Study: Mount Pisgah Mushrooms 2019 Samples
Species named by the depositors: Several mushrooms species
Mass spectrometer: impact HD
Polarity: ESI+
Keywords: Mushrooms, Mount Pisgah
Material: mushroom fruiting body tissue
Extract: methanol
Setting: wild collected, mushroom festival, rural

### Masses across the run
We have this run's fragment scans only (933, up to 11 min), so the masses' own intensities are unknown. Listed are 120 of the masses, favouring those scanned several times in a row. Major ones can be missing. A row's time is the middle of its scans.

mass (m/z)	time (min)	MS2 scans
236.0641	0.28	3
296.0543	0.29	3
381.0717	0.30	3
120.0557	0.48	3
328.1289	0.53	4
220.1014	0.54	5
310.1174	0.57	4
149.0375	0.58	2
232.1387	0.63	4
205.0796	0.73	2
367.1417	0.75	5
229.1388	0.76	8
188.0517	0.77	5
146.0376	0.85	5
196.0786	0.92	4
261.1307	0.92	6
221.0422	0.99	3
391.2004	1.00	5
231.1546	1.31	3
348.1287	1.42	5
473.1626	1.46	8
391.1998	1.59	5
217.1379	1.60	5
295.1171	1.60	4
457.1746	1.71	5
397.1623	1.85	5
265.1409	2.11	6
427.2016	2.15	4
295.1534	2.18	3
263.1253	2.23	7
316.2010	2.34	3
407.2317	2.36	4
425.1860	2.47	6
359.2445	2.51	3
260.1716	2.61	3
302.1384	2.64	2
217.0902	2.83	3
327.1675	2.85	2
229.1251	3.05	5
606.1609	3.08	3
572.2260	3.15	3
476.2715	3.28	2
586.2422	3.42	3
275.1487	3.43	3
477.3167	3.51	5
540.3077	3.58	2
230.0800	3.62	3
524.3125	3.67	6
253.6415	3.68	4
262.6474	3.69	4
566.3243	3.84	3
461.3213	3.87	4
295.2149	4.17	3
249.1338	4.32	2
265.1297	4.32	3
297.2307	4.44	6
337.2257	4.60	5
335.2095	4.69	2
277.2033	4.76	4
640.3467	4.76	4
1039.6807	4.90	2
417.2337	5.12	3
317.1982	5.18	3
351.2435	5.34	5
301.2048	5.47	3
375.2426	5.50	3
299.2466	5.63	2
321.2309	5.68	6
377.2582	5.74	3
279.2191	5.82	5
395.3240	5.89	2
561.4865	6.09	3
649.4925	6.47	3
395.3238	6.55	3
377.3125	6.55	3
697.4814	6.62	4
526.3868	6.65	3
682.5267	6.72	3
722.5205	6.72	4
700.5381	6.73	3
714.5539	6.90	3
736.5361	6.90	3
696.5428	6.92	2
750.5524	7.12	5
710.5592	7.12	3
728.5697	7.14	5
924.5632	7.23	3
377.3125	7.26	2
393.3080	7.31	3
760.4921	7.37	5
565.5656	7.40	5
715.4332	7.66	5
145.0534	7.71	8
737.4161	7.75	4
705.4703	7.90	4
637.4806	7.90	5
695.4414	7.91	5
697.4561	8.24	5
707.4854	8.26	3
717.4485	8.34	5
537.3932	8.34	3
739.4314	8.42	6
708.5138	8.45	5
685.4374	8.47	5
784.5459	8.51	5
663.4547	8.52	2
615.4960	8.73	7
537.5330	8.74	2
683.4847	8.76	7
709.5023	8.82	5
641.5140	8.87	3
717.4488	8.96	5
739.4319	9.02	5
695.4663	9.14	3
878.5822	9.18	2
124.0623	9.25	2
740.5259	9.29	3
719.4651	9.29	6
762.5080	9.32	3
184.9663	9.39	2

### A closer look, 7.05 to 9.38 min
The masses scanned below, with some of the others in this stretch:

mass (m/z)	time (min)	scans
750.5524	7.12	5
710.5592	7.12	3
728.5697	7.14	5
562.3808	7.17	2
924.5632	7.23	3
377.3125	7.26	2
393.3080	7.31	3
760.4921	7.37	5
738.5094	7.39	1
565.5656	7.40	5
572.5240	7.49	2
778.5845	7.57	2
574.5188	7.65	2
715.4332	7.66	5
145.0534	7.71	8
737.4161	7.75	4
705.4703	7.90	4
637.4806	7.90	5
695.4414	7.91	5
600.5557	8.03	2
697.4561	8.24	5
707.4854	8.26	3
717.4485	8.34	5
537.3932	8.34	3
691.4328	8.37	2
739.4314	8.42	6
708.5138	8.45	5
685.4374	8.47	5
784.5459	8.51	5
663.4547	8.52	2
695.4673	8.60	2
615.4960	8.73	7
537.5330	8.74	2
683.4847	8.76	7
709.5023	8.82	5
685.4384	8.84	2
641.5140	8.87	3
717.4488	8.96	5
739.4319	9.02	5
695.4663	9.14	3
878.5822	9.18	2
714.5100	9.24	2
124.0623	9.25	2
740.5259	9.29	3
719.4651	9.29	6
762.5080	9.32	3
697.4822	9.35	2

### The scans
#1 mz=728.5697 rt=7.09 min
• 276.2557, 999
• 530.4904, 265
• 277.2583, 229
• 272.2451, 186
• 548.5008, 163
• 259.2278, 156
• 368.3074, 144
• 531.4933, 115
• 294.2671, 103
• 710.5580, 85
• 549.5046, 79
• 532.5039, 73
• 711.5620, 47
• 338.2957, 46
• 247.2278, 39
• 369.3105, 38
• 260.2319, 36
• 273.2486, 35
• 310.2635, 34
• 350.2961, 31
Best ion formula, uncertain: C41H78NO9+. A better scan would help confirm this.

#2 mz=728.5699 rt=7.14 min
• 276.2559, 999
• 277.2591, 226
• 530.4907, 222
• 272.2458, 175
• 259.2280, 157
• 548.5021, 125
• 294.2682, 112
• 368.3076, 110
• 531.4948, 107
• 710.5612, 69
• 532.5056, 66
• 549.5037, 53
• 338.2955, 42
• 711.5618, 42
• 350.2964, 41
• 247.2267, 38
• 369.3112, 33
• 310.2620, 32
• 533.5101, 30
Best ion formula, uncertain: C41H78NO9+. A better scan would help confirm this.

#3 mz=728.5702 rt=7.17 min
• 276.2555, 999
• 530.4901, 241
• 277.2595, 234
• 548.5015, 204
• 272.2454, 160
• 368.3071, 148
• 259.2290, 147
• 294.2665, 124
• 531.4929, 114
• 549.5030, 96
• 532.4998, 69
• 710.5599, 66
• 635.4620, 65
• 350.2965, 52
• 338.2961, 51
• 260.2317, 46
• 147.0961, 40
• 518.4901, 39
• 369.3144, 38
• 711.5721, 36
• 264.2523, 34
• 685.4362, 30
Best ion formula, uncertain: C41H78NO9+. A better scan would help confirm this.

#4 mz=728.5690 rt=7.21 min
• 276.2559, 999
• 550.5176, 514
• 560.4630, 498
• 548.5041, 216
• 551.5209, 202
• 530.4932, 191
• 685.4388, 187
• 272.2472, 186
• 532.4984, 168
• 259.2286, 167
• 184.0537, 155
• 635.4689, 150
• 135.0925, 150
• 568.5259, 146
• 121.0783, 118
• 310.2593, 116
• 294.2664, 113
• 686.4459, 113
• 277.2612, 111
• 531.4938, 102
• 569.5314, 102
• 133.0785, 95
Best ion formula, uncertain: C41H78NO9+. A better scan would help confirm this.

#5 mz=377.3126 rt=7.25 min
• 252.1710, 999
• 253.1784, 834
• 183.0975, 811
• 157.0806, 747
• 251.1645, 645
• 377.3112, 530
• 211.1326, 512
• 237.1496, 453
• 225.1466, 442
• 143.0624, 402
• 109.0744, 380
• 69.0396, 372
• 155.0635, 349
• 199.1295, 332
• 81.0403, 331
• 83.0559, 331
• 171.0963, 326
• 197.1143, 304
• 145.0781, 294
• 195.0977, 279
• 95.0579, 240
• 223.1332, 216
No confident match or formula.

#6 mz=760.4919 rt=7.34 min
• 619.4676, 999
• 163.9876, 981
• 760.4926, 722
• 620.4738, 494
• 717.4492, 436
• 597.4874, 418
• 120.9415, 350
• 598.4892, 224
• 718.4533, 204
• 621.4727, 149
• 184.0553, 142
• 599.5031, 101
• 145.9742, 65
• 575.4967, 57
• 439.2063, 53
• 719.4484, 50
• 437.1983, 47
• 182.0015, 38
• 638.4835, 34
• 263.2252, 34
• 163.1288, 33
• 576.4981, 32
Best ion formula, uncertain: C41H72NNaO8P+. This ion alone may not settle the call.
Peaks:
  717.4492 C39H67NaO8P+ (loss of C2H5N)
  760.4926 C41H72NNaO8P+ (precursor)

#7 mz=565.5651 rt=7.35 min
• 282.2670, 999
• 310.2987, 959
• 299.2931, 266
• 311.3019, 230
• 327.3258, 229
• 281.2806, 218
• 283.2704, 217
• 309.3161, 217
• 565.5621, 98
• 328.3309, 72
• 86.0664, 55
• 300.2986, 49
Candidate ion formulas, none certain: C36H73N2O2+ 0.12.

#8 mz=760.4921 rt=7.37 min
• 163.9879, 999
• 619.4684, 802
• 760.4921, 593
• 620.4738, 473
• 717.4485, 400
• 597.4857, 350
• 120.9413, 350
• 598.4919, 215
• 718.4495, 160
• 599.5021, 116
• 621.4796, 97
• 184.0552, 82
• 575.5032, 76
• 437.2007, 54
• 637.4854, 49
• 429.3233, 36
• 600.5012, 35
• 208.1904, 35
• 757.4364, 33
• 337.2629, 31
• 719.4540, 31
Best ion formula, uncertain: C41H72NNaO8P+. This ion alone may not settle the call.

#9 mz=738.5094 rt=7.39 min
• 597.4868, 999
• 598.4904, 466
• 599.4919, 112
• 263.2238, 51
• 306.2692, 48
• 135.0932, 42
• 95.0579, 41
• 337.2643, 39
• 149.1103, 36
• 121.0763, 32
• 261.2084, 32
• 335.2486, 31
[M+H]+ of PE 36:5, C41H72NO8P (rule-based lipid annotation). Sum composition; the individual chains are not resolved.
Peaks:
  597.4868 C39H65O4+

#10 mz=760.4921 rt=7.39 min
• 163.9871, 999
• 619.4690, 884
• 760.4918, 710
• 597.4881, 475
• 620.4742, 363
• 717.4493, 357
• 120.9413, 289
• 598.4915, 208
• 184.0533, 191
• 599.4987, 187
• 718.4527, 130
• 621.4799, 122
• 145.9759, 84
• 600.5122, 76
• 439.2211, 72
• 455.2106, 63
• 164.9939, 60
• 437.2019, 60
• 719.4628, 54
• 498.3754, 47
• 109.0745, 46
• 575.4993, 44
Appears at about the same time as scan 9, and together they fit one molecule, C41H72NO8P, as [M+H]+ there and [M+Na]+ here. Probably PE 36:5, C41H72NO8P, as [M+Na]+. This ion alone may not settle the call.
Peaks:
  439.2211 C21H37NaO6P+
  575.4993 C35H68NaO4+
  599.4987 C37H68NaO4+
  619.4690 C39H64NaO4+
  717.4493 C39H67NaO8P+ (loss of C2H5N)
  760.4918 C41H72NNaO8P+ (precursor)

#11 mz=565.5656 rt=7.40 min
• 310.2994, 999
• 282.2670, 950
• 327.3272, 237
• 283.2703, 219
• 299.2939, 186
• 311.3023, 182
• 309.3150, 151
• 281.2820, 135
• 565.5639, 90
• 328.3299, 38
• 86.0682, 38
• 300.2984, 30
Candidate ion formulas, none certain: C36H73N2O2+ 0.20.

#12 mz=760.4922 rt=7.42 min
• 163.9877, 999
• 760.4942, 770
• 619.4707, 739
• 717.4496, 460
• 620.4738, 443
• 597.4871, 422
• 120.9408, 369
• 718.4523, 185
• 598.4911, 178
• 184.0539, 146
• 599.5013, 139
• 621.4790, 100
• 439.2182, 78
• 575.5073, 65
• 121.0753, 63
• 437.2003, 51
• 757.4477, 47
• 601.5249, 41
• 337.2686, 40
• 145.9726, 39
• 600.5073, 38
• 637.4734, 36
Appears at about the same time as scan 9, and together they fit one molecule, C41H72NO8P, as [M+H]+ there and [M+Na]+ here. Going by this scan only: Precursor loses C2H8NO4P to 619.4707. Fragments with one fitting formula: 121.0753 C7H9N2+.

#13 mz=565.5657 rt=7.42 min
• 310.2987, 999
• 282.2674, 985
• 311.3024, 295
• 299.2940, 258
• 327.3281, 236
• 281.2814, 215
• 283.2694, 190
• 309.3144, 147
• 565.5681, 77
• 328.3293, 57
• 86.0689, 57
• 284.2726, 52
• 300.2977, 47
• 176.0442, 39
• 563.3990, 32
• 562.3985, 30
Candidate ion formulas, none certain: C36H73N2O2+ 0.08.

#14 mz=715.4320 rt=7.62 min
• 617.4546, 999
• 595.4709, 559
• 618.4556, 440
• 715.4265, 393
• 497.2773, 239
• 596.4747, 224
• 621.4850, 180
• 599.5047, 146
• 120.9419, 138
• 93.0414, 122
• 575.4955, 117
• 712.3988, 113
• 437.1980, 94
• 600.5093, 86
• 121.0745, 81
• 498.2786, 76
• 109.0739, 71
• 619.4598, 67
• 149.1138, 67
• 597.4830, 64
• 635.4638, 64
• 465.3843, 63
Best ion formula, uncertain: C39H65NaO8P+.
Peaks:
  497.2773 C28H43NaO4P+
  595.4709 C37H64NaO4+
  617.4546 C39H62NaO4+ (loss of H3PO4)
  635.4638 C39H64NaO5+ (loss of HPO3)
  715.4265 C39H65NaO8P+ (precursor)

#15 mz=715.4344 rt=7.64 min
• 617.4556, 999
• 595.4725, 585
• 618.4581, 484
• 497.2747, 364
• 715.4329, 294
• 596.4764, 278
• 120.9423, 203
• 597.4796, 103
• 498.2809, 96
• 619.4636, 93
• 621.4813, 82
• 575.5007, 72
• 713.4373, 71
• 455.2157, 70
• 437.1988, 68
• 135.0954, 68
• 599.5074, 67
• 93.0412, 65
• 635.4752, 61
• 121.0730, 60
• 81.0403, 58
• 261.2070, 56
Best ion formula, uncertain: C39H65NaO8P+.
Peaks:
  261.2070 C14H29O4+
  455.2157 C21H37NaO7P+
  595.4725 C37H64NaO4+
  617.4556 C39H62NaO4+ (loss of H3PO4)
  715.4329 C39H65NaO8P+ (precursor)

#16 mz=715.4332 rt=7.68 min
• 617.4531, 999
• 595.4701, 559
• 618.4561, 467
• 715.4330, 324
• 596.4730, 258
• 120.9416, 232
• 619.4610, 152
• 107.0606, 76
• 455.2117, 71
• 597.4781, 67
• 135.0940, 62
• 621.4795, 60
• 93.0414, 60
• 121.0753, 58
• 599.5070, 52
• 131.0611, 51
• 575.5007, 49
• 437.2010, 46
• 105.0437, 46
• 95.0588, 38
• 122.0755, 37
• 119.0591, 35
Best ion formula, uncertain: C39H65NaO8P+.
Peaks:
  595.4701 C37H64NaO4+
  617.4531 C39H62NaO4+ (loss of H3PO4)

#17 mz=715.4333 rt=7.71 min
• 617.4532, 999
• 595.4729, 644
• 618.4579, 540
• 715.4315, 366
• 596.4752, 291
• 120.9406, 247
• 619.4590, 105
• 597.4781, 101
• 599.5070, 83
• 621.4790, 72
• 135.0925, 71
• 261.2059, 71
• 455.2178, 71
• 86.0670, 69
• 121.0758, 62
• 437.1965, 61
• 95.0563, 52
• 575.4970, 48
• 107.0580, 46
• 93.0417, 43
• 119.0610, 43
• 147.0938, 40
Best ion formula, uncertain: C39H65NaO8P+.
Peaks:
  261.2059 C14H29O4+
  595.4729 C37H64NaO4+
  617.4532 C39H62NaO4+ (loss of H3PO4)
  715.4315 C39H65NaO8P+ (precursor)

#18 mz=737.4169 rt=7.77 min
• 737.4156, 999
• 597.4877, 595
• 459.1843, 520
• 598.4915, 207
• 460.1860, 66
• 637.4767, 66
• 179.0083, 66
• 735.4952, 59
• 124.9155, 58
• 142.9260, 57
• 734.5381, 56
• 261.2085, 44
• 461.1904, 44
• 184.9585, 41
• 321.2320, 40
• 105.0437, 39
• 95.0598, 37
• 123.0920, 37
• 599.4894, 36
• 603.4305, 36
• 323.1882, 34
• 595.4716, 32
Fragments with one fitting formula: 123.0920 C7H11N2+, 95.0598 C5H7N2+.

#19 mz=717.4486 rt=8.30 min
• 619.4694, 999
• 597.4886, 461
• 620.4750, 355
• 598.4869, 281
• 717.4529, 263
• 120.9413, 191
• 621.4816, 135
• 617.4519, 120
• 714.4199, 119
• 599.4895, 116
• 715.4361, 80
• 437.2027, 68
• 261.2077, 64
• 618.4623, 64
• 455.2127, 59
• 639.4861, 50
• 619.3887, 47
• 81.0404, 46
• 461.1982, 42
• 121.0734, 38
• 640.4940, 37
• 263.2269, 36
Probably PA 36:5, C39H67O8P, as [M+Na]+.
Peaks:
  597.4886 C37H66NaO4+
  619.4694 C39H64NaO4+ (loss of H3PO4)
  717.4529 C39H67NaO8P+ (precursor)

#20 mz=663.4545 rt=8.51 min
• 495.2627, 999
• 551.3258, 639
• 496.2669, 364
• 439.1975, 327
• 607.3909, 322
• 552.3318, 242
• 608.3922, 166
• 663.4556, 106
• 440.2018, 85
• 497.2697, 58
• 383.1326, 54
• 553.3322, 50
Putatively Tris(2,4-di-tert-butylphenyl)phosphate (C42H63O4P, [M+H]+): CC(C)(C)c1cc(C(C)(C)C)ccc1OP(=O)(Oc1ccc(C(C)(C)C)cc1C(C)(C)C)Oc1ccc(C(C)(C)C)cc1C(C)(C)C.
Peaks:
  551.3258 C34H48O4P+
  607.3909 C38H56O4P+ (loss of C4H8)
  663.4556 C42H64O4P+ (precursor)

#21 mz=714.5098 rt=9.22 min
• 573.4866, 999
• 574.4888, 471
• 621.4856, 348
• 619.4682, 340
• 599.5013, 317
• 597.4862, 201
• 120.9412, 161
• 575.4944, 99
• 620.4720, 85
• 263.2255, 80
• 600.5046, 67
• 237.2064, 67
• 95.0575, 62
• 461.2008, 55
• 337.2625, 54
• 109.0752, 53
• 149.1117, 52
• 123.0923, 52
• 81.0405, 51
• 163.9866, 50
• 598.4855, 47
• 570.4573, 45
Lipid: PE 34:3 (C39H72NO8P, [M+H]+). Only the total of carbons and double bonds is known.
Peaks:
  573.4866 C37H65O4+
  598.4855 C38H64NO4+
  619.4682 C34H68O7P+ (loss of C5H5NO)
  621.4856 C34H70O7P+ (loss of C5H3NO)

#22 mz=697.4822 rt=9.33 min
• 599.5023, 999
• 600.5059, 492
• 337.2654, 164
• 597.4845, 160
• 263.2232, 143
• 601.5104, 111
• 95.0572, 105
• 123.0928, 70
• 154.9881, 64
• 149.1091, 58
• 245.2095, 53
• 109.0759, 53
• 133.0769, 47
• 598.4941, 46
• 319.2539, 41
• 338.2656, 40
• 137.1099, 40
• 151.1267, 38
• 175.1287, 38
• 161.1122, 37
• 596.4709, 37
C39H70O8P+; most likely C39H69O8P as [M+H]+. No structure assigned. Class: Glycerophospholipids.
Peaks:
  597.4845 C39H65O4+
  599.5023 C39H67O4+ (loss of H3PO4)

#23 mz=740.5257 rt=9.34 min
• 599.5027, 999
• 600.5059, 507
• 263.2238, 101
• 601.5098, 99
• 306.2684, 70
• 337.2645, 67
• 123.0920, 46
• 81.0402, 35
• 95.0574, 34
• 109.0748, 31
Lipid: PE 36:4 (C41H74NO8P, [M+H]+). Sum composition; the individual chains are not resolved.
Peaks:
  263.2238 C17H29NO+•
  599.5027 C39H67O4+

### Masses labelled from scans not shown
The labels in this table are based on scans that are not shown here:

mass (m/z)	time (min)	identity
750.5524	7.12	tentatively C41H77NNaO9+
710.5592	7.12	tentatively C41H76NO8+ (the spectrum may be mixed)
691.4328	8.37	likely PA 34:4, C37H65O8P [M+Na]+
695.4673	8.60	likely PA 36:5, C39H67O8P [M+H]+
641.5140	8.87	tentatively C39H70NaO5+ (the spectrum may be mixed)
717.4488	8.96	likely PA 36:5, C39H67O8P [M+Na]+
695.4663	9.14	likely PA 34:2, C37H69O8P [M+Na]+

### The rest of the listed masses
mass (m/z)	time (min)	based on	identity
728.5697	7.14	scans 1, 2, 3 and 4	tentatively C41H78NO9+
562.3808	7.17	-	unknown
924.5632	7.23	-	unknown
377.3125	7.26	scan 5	unknown
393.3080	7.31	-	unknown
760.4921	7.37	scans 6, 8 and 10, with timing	probably [M+Na]+ of the molecule that gives 738.5094 (PE 36:5)
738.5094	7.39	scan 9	PE 36:5, C41H72NO8P [M+H]+
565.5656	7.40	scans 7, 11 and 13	unknown
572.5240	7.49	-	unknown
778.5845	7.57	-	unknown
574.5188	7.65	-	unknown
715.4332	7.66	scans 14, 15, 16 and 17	tentatively C39H65NaO8P+
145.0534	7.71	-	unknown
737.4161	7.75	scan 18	unknown
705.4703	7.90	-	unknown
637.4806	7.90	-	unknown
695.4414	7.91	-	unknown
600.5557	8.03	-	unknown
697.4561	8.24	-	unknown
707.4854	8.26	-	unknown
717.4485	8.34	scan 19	likely PA 36:5, C39H67O8P [M+Na]+
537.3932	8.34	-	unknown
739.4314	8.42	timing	probably [M+2Na-H]+ of the molecule that gives 717.4485 (likely PA 36:5)
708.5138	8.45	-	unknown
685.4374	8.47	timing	probably [M+Na]+ of the molecule that gives 663.4547 (putatively Tris(2,4-di-tert-butylphenyl)phosphate), usually a lab contaminant
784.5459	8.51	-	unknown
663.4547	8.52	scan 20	putatively Tris(2,4-di-tert-butylphenyl)phosphate, C42H63O4P [M+H]+, usually a lab contaminant
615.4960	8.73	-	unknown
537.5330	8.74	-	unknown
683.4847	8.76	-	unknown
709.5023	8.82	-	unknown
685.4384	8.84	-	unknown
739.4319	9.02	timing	probably [M+2Na-H]+ of the molecule that gives 717.4488 (likely PA 36:5)
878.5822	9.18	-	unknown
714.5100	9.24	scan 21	PE 34:3, C39H72NO8P [M+H]+
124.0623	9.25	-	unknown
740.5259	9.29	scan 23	PE 36:4, C41H74NO8P [M+H]+
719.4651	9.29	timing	probably [M+Na]+ of the molecule that gives 697.4822 (C39H69O8P)
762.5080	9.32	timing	probably [M+Na]+ of the molecule that gives 740.5259 (PE 36:4)
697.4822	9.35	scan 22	probably C39H69O8P [M+H]+

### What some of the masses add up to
- At 7.39 min, 2 masses probably come from one molecule, PE 36:5 (C41H72NO8P): 738.5094 [M+H]+ and 760.4921 [M+Na]+.
- At 8.34 min, 2 masses probably come from one molecule, likely PA 36:5 (C39H67O8P): 717.4485 [M+Na]+ and 739.4314 [M+2Na-H]+.
- At 8.52 min, 2 masses probably come from one molecule, putatively Tris(2,4-di-tert-butylphenyl)phosphate (C42H63O4P), usually a lab contaminant: 663.4547 [M+H]+ and 685.4374 [M+Na]+.
- At 8.96 min, 2 masses probably come from one molecule, likely PA 36:5 (C39H67O8P): 717.4488 [M+Na]+ and 739.4319 [M+2Na-H]+.
- At 9.29 min, 2 masses probably come from one molecule, PE 36:4 (C41H74NO8P): 740.5259 [M+H]+ and 762.5080 [M+Na]+.
- At 9.35 min, 2 masses probably come from one molecule, C39H69O8P: 697.4822 [M+H]+ and 719.4651 [M+Na]+.